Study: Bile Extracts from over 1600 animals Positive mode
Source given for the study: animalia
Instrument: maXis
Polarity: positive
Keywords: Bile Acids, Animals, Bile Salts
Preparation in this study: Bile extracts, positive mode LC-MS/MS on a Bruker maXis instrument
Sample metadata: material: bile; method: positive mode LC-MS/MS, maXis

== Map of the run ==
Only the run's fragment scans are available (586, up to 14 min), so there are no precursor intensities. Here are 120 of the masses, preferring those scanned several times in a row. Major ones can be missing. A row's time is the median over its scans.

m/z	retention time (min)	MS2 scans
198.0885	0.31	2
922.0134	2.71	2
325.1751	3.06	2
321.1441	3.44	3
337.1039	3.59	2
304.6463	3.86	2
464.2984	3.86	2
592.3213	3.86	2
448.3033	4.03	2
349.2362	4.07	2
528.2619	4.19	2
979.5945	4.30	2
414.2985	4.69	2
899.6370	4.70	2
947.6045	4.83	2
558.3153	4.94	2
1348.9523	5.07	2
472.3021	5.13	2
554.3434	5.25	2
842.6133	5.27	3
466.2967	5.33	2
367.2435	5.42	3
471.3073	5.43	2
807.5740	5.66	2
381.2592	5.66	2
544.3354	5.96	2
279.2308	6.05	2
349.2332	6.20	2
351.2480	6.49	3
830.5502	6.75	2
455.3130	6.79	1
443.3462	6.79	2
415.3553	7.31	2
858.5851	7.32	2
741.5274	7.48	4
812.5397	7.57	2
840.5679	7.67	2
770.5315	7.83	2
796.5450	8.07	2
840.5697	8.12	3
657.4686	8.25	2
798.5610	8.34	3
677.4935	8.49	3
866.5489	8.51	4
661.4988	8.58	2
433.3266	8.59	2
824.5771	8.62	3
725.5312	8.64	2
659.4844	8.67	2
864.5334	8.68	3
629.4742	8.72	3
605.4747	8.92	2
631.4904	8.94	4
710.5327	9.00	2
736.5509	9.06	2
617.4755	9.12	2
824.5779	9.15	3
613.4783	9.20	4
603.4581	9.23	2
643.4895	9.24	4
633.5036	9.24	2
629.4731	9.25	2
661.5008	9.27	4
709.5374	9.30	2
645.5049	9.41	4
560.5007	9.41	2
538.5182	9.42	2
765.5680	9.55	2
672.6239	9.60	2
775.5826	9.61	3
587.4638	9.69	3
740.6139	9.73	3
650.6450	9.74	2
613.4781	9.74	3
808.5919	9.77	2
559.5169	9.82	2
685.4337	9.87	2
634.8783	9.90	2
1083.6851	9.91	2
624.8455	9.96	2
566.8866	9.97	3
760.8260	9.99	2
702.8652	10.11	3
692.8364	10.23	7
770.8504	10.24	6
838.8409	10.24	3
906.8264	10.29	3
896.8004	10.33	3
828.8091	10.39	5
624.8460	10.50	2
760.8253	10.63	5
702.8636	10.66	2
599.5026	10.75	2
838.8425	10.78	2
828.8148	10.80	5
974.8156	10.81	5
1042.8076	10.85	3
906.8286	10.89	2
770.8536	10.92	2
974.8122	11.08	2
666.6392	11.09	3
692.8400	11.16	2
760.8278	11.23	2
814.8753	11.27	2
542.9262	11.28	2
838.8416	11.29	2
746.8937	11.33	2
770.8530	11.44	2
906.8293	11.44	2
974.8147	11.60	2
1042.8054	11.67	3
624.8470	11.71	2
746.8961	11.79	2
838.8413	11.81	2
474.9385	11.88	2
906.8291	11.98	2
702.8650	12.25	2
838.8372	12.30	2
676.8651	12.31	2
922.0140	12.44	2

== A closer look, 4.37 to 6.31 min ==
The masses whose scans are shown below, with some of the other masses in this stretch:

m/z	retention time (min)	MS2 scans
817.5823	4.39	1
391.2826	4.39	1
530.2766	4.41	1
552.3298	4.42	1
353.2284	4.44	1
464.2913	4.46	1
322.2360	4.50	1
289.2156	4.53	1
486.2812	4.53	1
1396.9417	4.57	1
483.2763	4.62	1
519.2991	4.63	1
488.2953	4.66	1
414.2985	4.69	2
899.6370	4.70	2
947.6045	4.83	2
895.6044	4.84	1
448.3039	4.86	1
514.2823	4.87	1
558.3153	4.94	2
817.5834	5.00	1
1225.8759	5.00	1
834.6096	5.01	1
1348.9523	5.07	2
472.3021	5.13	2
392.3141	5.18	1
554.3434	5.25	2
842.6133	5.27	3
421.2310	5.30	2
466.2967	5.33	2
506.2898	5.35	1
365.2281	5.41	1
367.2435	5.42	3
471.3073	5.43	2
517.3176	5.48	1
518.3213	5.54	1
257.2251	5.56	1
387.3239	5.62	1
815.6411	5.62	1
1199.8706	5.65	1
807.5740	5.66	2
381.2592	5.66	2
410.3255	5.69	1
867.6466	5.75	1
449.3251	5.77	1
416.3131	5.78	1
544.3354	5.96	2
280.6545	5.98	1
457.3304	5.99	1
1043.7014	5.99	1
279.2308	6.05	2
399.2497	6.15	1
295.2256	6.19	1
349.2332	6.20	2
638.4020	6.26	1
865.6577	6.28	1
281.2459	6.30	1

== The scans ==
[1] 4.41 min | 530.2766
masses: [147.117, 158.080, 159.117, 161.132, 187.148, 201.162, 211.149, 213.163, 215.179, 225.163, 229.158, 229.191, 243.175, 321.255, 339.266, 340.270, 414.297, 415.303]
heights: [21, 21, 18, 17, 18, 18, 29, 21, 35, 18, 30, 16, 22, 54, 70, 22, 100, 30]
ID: [M+H]+ of C26H43NO8S; best candidate, uncertain: glycodeoxycholic acid 3-sulfate, CC(CCC(=O)NCC(=O)O)C1CCC2C3CCC4CC(OS(=O)(=O)O)CCC4(C)C3CC(O)C12C. Estimated probability 0.55. Class: Steroids and steroid derivatives.
Possible structures for C26H43NO8S [M+H]+ (probability):
glycodeoxycholic acid 3-sulfate, CC(CCC(=O)NCC(=O)O)C1CCC2C3CCC4CC(OS(=O)(=O)O)CCC4(C)C3CC(O)C12C, p=0.55
CC(CCC(=O)NCC(=O)O)C1CCC2C3C(O)CC4CC(OS(=O)(=O)O)CCC4(C)C3CCC12C, p=0.09
glycochenodeoxycholic acid 7-sulfate, CC(CCC(=O)NCC(=O)O)C1CCC2C3C(OS(=O)(=O)O)CC4CC(O)CCC4(C)C3CCC12C, p=0.05
not listed, p=0.31
Annotated peaks:
339.266: C24H35O+
321.255: C24H33+
229.158: C16H21O+
225.163: C17H21+
215.179: C16H23+
213.163: C16H21+
201.162: C15H21+
187.148: C14H19+
161.132: C12H17+
159.117: C12H15+
158.080: C7H12NO3+
147.117: C11H15+

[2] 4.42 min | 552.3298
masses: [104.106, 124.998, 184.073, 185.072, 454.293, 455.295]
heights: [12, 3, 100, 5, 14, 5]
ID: A weak lead: LPC 18:2;O2, C26H50NO9P, [M+H]+. Estimated probability 0.87.
Annotated peaks:
454.293: C21H45NO7P+ (loss of C5H6O2)
104.106: C5H14NO+

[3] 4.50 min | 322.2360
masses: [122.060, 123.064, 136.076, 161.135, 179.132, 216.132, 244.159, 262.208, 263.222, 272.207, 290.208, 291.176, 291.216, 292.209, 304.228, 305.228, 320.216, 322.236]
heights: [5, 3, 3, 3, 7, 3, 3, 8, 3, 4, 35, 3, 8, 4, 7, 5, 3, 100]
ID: Tentative composition C19H32NO3+. Estimated probability 0.52.
Annotated peaks:
322.236: C19H32NO3+ (precursor)
304.228: C19H30NO2+ (loss of H2O)
290.208: C18H28NO2+ (loss of CH4O)
136.076: C8H10NO+
122.060: C7H8NO+

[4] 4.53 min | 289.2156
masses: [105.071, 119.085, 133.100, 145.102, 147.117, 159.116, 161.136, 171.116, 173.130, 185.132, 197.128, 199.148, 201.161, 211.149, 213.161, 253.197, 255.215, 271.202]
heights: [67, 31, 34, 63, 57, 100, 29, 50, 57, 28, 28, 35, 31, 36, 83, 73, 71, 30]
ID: Composition C19H29O2+; not identified further. Estimated probability 0.99. Class: Steroids and steroid derivatives.
Possible structures for C19H30O3 [M+H-H2O]+ (probability):
CC12CCC3C(CCC4CC(OO)CCC43C)C1CCC2=O, p=0.10
not listed, p=0.90
Annotated peaks:
253.197: C19H25+ (loss of 2 H2O)
213.161: C16H21+ (loss of C3H8O2)
211.149: C16H19+
199.148: C15H19+ (loss of C4H10O2)
185.132: C14H17+
173.130: C13H17+
171.116: C13H15+
159.116: C12H15+
147.117: C11H15+
145.102: C11H13+
133.100: C10H13+
119.085: C9H11+
105.071: C8H9+

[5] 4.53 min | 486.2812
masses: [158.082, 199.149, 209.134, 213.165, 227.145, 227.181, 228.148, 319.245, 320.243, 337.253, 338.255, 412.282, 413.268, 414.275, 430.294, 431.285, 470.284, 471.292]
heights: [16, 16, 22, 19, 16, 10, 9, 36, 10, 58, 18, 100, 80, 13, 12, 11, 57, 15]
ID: Ion C26H41NNaO6+, likely [M+Na]+ of C26H41NO6; structure open. Estimated probability 0.82. Class: Steroids and steroid derivatives. A better scan would help confirm this.
Possible structures for C26H41NO6 [M+Na]+ (probability):
7-oxo-glycodeoxycholate, CC(CCC(=O)NCC(=O)O)C1CCC2C3C(=O)CC4CC(O)CCC4(C)C3CC(O)C12C, p=0.18
not listed, p=0.82
Annotated peaks:
412.282: C24H39NNaO3+ (loss of C2H2O3)
337.253: C24H33O+
320.243: C16H34NO5+
319.245: C17H35O5+
227.181: C17H23+
213.165: C16H21+
199.149: C15H19+

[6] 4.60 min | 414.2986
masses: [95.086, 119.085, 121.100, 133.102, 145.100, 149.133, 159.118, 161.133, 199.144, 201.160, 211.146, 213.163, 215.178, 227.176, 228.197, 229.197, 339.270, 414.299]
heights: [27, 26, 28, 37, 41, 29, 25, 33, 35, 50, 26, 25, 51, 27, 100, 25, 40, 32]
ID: glycodeoxycholic acid, CC(CCC(=O)NCC(=O)O)C1CCC2C3CCC4CC(O)CCC4(C)C3CC(O)C12C or a close isomer (C26H43NO5, [M+H-2H2O]+). Estimated probability 0.93. Class: Steroids and steroid derivatives.
Possible structures for C26H43NO5 [M+H-2H2O]+ (probability):
glycodeoxycholic acid, CC(CCC(=O)NCC(=O)O)C1CCC2C3CCC4CC(O)CCC4(C)C3CC(O)C12C, p=0.41
Glycoursodeoxycholic acid, CC(CCC(=O)NCC(=O)O)C1CCC2C3C(O)CC4CC(O)CCC4(C)C3CCC12C, p=0.04
not listed, p=0.55
Annotated peaks:
414.299: C26H40NO3+ (precursor)
339.270: C24H35O+ (loss of C2H5NO2)
228.197: C13H26NO2+
227.176: C17H23+
215.178: C16H23+
213.163: C16H21+
211.146: C16H19+
161.133: C12H17+
159.118: C12H15+
149.133: C11H17+
145.100: C11H13+
133.102: C10H13+
121.100: C9H13+
119.085: C9H11+
95.086: C7H11+

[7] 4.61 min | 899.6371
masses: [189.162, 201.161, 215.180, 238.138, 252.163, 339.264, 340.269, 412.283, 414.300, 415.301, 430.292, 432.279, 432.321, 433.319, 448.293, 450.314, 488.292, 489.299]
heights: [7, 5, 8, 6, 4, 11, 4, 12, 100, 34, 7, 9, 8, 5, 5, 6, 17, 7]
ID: Comes out with scan 6, and together they fit one molecule, C26H43NO5, as [M+H-2H2O]+ there and [2M+H]+ here. So this ion is probably C52H87N2O10+.
Annotated peaks:
488.292: C35H38NO+
450.314: C33H40N+
433.319: C29H41N2O+
430.292: C26H40NO4+
414.300: C26H40NO3+
412.283: C26H38NO3+
215.180: C16H23+
201.161: C10H21N2O2+
189.162: C14H21+

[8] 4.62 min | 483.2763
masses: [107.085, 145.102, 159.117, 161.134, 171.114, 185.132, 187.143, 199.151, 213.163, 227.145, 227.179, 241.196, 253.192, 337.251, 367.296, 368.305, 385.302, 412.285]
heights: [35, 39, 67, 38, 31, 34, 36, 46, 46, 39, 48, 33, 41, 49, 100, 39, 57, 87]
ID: Ion C26H43O6S+, likely [M+H-2H2O]+ of C26H46O8S; structure open. Estimated probability 0.83. Class: Steroids and steroid derivatives.
Possible structures for C26H46O8S [M+H-2H2O]+ (probability):
CC(CCC(CCO)OS(=O)(=O)O)C1CCC2C3C(O)CC4CC(O)CCC4(C)C3CC(O)C12C, p=0.14
CC(CCC(O)CCOS(=O)(=O)O)C1CCC2C3C(O)CC4CC(O)CCC4(C)C3CC(O)C12C (in silico), p=0.11
not listed, p=0.75
Annotated peaks:
337.251: C24H33O+
253.192: C19H25+
227.179: C17H23+
227.145: C13H23OS+
213.163: C16H21+
199.151: C12H23S+
185.132: C14H17+
161.134: C9H21S+
159.117: C12H15+
145.102: C11H13+
107.085: C8H11+

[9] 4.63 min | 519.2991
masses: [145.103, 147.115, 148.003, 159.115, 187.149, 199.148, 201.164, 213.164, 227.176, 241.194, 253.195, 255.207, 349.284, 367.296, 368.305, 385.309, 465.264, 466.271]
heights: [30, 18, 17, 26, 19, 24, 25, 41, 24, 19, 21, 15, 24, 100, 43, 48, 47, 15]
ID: Ion C26H47O8S+, likely [M+H]+ of C26H46O8S; structure open. Estimated probability 0.96. Class: Steroids and steroid derivatives.
Possible structures for C26H46O8S [M+H]+ (probability):
CC(CCC(CCO)OS(=O)(=O)O)C1CCC2C3C(O)CC4CC(O)CCC4(C)C3CC(O)C12C, p=0.10
CC(CCC(O)CCOS(=O)(=O)O)C1CCC2C3C(O)CC4CC(O)CCC4(C)C3CC(O)C12C (in silico), p=0.08
CC(CCC(O)C(C)OS(=O)(=O)O)C1CCC2C3C(O)CC4CC(O)CCC4(C)C3CC(O)C12C (in silico), p=0.04
not listed, p=0.78
Annotated peaks:
465.264: C26H41O5S+ (loss of 3 H2O)
385.309: C23H45O2S+
241.194: C18H25+
213.164: C16H21+
201.164: C15H21+
199.148: C15H19+
187.149: C14H19+
147.115: C11H15+
145.103: C8H17S+

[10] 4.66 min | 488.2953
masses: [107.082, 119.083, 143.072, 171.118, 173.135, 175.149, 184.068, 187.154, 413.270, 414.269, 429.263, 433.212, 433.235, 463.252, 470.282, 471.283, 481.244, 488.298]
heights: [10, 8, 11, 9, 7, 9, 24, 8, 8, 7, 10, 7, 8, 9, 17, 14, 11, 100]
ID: Composition C26H43NNaO6+; not identified further. A better scan would help confirm this.

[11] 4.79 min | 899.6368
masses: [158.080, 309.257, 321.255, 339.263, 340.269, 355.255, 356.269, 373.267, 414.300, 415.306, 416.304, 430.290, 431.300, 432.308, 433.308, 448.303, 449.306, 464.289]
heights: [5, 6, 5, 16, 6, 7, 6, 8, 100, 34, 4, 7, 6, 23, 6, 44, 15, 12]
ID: Comes out with scan 6, and together they fit one molecule, C26H43NO5, as [M+H-2H2O]+ there and [2M+H]+ here. So this ion is probably C52H87N2O10+.
Possible structures for C26H43NO5 [2M+H]+ (probability):
glycodeoxycholic acid, CC(CCC(=O)NCC(=O)O)C1CCC2C3CCC4CC(O)CCC4(C)C3CC(O)C12C, p=0.29
Glycoursodeoxycholic acid, CC(CCC(=O)NCC(=O)O)C1CCC2C3C(O)CC4CC(O)CCC4(C)C3CCC12C, p=0.24
Glycohyodeoxycholic acid, CC(CCC(=O)NCC(=O)O)C1CCC2C3CC(O)C4CC(O)CCC4(C)C3CCC12C, p=0.03
not listed, p=0.44
Annotated peaks:
432.308: C26H42NO4+
414.300: C26H40NO3+
373.267: C19H37N2O5+
355.255: C19H35N2O4+
339.263: C19H35N2O3+
309.257: C23H33+
158.080: C7H12NO3+

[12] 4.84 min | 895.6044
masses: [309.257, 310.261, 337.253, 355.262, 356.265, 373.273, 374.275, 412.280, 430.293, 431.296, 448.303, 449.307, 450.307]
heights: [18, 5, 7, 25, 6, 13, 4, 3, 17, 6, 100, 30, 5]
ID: Tentative composition C52H83N2O10+. Estimated probability 0.89.
Annotated peaks:
448.303: C26H42NO5+
430.293: C26H40NO4+
373.273: C24H37O3+
355.262: C24H35O2+
337.253: C24H33O+
309.257: C23H33+

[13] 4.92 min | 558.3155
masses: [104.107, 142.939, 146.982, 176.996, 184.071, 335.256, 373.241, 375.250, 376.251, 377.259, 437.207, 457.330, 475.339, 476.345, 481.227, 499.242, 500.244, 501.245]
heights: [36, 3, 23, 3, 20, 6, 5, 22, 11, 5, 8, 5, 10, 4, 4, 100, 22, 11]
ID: [M+Na]+ of PC 18:1, C26H50NO8P. Estimated probability 0.92.
Annotated peaks:
499.242: C23H41NaO8P+ (loss of C3H9N)
146.982: C2H5NaO4P+
104.107: C5H14NO+

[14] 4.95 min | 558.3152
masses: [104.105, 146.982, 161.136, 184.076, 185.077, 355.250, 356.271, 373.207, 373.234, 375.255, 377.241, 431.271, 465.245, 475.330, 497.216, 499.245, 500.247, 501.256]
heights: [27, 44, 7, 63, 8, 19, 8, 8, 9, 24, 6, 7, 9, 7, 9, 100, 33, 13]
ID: Likely the lipid PC 18:1 (C26H50NO8P, [M+Na]+). Estimated probability 0.88.
Annotated peaks:
501.256: C23H43NaO8P+ (loss of C3H7N)
499.245: C23H41NaO8P+ (loss of C3H9N)
375.255: C23H35O4+

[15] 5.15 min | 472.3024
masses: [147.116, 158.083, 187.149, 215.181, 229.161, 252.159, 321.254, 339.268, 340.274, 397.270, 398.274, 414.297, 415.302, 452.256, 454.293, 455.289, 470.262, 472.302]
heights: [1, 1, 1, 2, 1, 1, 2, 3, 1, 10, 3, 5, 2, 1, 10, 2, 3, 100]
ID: [M+Na]+ of C26H43NO5; best candidate, uncertain: glycodeoxycholic acid, CC(CCC(=O)NCC(=O)O)C1CCC2C3CCC4CC(O)CCC4(C)C3CC(O)C12C. Estimated probability 0.61. Class: Steroids and steroid derivatives.
Possible structures for C26H43NO5 [M+Na]+ (probability):
glycodeoxycholic acid, CC(CCC(=O)NCC(=O)O)C1CCC2C3CCC4CC(O)CCC4(C)C3CC(O)C12C, p=0.61
CC(CCC(=O)NCC(=O)O)C1CCC2C3C(O)CC4CCCCC4(C)C3CC(O)C12C (in silico), p=0.03
not listed, p=0.36
Annotated peaks:
472.302: C26H43NNaO5+ (precursor)
454.293: C26H41NNaO4+ (loss of H2O)
397.270: C24H38NaO3+ (loss of C2H5NO2)
187.149: C14H19+
147.116: C11H15+

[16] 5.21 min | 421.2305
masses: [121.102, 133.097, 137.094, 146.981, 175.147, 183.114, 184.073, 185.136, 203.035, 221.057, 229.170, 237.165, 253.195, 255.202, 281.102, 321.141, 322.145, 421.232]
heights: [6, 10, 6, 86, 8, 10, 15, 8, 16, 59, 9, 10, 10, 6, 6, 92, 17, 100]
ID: [M+Na]+ of C18H39O7P; best candidate, uncertain: Tri(butoxyethyl)phosphate, CCCCOCCOP(=O)(OCCOCCCC)OCCOCCCC. Estimated probability 0.69. Class: Organic phosphoric acids and derivatives.
Possible structures for C18H39O7P [M+Na]+ (probability):
Tri(butoxyethyl)phosphate, CCCCOCCOP(=O)(OCCOCCCC)OCCOCCCC, p=0.69
tris[2-(2-methylpropoxy)ethyl] phosphate, CC(C)COCCOP(=O)(OCCOCC(C)C)OCCOCC(C)C, p=0.07
tris(6-hydroxyhexyl) phosphate, O=P(OCCCCCCO)(OCCCCCCO)OCCCCCCO, p=0.04
not listed, p=0.20
Annotated peaks:
421.232: C18H39NaO7P+ (precursor)
321.141: C12H27NaO6P+
175.147: C13H19+
146.981: C2H5NaO4P+
121.102: C9H13+

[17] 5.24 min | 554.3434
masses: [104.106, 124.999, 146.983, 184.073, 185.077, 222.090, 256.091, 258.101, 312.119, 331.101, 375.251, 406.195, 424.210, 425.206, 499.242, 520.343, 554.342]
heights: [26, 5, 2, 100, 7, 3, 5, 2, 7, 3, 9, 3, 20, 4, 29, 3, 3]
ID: Ion C26H53NO9P+, likely [M+H]+ of C26H52NO9P; structure open. Estimated probability 0.81. Class: Glycerophospholipids.
Possible structures for C26H52NO9P [M+H]+ (probability):
CC(=O)OC(COCCCCCCCCCCCCCCCC(=O)O)COP(=O)([O-])OCC[N+](C)(C)C, p=0.15
CCCCCCCCC1OC1CCCCCCCC(=O)OCC(COP(=O)([O-])OCC[N+](C)(C)C)OO (in silico), p=0.06
not listed, p=0.79
Annotated peaks:
554.342: C26H53NO9P+ (precursor)
424.210: C18H35NO8P+
375.251: C23H35O4+
312.119: C11H23NO7P+
256.091: C8H19NO6P+
124.999: C2H6O4P+
104.106: C5H14NO+

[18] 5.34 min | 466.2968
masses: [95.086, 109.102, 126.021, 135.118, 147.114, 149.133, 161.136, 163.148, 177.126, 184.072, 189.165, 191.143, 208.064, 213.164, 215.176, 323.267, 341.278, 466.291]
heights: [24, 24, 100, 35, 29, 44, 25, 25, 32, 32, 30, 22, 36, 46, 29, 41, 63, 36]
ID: Low-mass fragments fit 149.133 C11H17+, 109.102 C8H13+, 95.086 C7H11+.

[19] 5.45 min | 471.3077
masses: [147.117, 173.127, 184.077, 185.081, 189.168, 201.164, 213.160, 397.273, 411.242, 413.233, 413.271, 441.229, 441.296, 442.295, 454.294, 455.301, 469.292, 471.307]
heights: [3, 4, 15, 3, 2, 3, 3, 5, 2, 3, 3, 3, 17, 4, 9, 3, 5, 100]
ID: Neutral losses: CH2O to 441.296. Low-mass fragments fit 147.117 C11H15+.

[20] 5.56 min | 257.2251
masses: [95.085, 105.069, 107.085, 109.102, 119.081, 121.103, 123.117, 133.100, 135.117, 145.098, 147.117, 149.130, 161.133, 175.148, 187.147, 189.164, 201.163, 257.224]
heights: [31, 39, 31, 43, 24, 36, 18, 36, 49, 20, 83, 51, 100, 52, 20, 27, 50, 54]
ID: Composition C19H29+; not identified further. Estimated probability 1.00.
Possible structures (probability):
Androstane-3,17-diol, CC12CCC3C(CCC4CC(O)CCC43C)C1CCC2O as [M+H-2H2O]+, p=0.16
CC12CCCC1C1CC=C3CC(O)CCC3(C)C1CC2 as [M+H-H2O]+, p=0.09
CC12CCCC=C1CCC1C2CCC2(C)C(O)CCC12 as [M+H-H2O]+, p=0.09
not listed, p=0.66
Annotated peaks:
257.224: C19H29+ (precursor)
201.163: C15H21+ (loss of C4H8)
189.164: C14H21+ (loss of C5H8)
187.147: C14H19+ (loss of C5H10)
175.148: C13H19+ (loss of C6H10)
161.133: C12H17+ (loss of C7H12)
149.130: C11H17+
147.117: C11H15+
135.117: C10H15+
133.100: C10H13+
123.117: C9H15+
109.102: C8H13+
107.085: C8H11+
105.069: C8H9+
95.085: C7H11+

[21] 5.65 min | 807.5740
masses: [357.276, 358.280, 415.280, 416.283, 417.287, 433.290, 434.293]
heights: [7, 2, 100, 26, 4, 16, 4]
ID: Composition C48H80NaO8+; not identified further. Estimated probability 0.97. Class: Steroids and steroid derivatives.

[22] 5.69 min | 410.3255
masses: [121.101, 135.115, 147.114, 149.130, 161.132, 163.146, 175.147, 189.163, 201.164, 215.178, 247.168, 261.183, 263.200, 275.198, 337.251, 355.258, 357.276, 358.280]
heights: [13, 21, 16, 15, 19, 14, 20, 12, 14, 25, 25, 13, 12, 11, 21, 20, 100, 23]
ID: Level 3: C24H40O4 | [M+NH4]+ | Deoxycholic acid or isomer | CC(CCC(=O)O)C1CCC2C3CCC4CC(O)CCC4(C)C3CC(O)C12C Alternative with the same formula: ChenoDeoxyCholic acid (CC(CCC(=O)O)C1CCC2C3C(O)CC4CC(O)CCC4(C)C3CCC12C). Belongs to Steroids and steroid derivatives.
Annotated peaks:
357.276: C24H37O2+ (loss of 2 H2O + NH3)
215.178: C16H23+
201.164: C15H21+
189.163: C14H21+
175.147: C13H19+
163.146: C12H19+
161.132: C12H17+
135.115: C10H15+
121.101: C9H13+

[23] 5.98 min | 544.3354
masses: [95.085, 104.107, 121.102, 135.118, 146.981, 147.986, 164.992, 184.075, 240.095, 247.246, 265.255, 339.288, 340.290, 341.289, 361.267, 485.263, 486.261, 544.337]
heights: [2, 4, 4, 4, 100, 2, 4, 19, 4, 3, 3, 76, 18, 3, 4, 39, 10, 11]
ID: Ion C26H52NNaO7P+, likely [M+Na]+ of C26H52NO7P; structure open. Estimated probability 0.88. Class: Glycerophospholipids.
Annotated peaks:
544.337: C26H52NNaO7P+ (precursor)
486.261: C22H42NNaO7P+ (loss of C4H10)
485.263: C23H43NaO7P+ (loss of C3H9N)
164.992: C2H7NaO5P+
146.981: C2H5NaO4P+
104.107: C5H14NO+

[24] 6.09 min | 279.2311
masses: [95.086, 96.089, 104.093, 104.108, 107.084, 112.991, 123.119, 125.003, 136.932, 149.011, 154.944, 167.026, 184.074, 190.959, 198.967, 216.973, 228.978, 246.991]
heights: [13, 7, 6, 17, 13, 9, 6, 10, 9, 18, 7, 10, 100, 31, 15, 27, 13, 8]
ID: Low-mass fragments fit 95.086 C7H11+.

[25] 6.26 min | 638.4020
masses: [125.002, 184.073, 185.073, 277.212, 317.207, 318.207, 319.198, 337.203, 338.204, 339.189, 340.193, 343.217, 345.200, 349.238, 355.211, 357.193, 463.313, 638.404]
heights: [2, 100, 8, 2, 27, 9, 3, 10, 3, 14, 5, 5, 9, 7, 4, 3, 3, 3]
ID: A weak lead: PC 23:1;O2, C31H60NO10P, [M+H]+. Estimated probability 0.76.
Annotated peaks:
638.404: C31H61NO10P+ (precursor)
355.211: C19H31O6+
349.238: C21H33O4+
318.207: C19H28NO3+
317.207: C20H29O3+

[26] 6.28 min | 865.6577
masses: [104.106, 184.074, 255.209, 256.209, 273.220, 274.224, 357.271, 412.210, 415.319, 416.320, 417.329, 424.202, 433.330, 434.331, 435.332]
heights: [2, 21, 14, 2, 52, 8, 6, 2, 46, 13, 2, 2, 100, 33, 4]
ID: Composition C54H89O8+; not identified further. Estimated probability 0.92.
Annotated peaks:
435.332: C23H47O7+
433.330: C27H45O4+
415.319: C27H43O3+
273.220: C19H29O+
255.209: C19H27+

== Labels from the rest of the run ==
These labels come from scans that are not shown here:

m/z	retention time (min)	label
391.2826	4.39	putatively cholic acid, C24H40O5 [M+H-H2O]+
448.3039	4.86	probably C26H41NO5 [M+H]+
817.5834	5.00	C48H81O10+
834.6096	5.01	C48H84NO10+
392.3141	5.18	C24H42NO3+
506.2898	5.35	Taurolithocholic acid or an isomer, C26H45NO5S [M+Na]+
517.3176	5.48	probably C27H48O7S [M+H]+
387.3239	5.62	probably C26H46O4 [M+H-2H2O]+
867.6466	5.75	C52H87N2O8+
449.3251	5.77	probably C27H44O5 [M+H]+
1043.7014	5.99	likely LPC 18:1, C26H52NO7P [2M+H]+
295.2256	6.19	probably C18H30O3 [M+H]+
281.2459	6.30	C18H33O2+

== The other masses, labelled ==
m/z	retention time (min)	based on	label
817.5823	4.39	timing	probably [2M+H]+ of the molecule that gives 391.2826 (putatively cholic acid)
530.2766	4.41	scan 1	tentatively glycodeoxycholic acid 3-sulfate, C26H43NO8S [M+H]+
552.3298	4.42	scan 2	tentatively LPC 18:2;O2, C26H50NO9P [M+H]+
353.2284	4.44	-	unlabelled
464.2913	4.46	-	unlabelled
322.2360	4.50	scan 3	tentatively C19H32NO3+
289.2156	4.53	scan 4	C19H29O2+
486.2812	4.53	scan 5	probably C26H41NO6 [M+Na]+
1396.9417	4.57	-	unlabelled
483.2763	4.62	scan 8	probably C26H46O8S [M+H-2H2O]+
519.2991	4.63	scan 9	probably C26H46O8S [M+H]+
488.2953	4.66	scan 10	probably C26H43NNaO6+
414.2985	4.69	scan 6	glycodeoxycholic acid or an isomer, C26H43NO5 [M+H-2H2O]+
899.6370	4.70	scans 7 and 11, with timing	probably [2M+H]+ of the molecule that gives 414.2985 (glycodeoxycholic acid or an isomer)
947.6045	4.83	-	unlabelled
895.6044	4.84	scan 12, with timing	probably [2M+H]+ of the molecule that gives 448.3039 (C26H41NO5)
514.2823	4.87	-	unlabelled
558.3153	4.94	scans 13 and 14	PC 18:1, C26H50NO8P [M+Na]+
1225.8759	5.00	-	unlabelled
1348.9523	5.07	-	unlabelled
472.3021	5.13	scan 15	tentatively glycodeoxycholic acid, C26H43NO5 [M+Na]+
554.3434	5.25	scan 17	probably C26H52NO9P [M+H]+
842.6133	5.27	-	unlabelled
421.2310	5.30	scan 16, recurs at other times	tentatively Tri(butoxyethyl)phosphate, C18H39O7P [M+Na]+, usually a lab contaminant (perhaps background, or a peak's tail)
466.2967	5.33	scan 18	unlabelled
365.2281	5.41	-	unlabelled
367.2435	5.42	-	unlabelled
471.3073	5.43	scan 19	unlabelled
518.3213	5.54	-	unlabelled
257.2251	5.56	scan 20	C19H29+
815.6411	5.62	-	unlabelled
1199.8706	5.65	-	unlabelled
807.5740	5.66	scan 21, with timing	probably [2M+Na]+ of the molecule that gives 410.3255 (tentatively Deoxycholic acid or an isomer)
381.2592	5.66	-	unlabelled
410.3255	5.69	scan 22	tentatively Deoxycholic acid or an isomer, C24H40O4 [M+NH4]+
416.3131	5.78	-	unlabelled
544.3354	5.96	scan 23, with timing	probably [M+Na]+ of the molecule that gives 1043.7014 (likely LPC 18:1)
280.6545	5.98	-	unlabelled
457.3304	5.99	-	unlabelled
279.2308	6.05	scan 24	unlabelled
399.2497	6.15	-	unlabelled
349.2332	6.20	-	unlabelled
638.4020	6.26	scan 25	tentatively PC 23:1;O2, C31H60NO10P [M+H]+
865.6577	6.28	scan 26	C54H89O8+

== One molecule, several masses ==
- At 4.39 min, 2 masses probably come from one molecule, putatively cholic acid (C24H40O5): 391.2826 [M+H-H2O]+ and 817.5823 [2M+H]+.
- At 4.69 min, 2 masses probably come from one molecule, glycodeoxycholic acid or an isomer (C26H43NO5): 414.2985 [M+H-2H2O]+ and 899.6370 [2M+H]+.
- At 4.86 min, 2 masses probably come from one molecule, C26H41NO5: 448.3039 [M+H]+ and 895.6044 [2M+H]+.
- At 5.69 min, 2 masses probably come from one molecule, tentatively Deoxycholic acid or an isomer (C24H40O4): 410.3255 [M+NH4]+ and 807.5740 [2M+Na]+.
- At 5.99 min, 2 masses probably come from one molecule, likely LPC 18:1 (C26H52NO7P): 1043.7014 [2M+H]+ and 544.3354 [M+Na]+.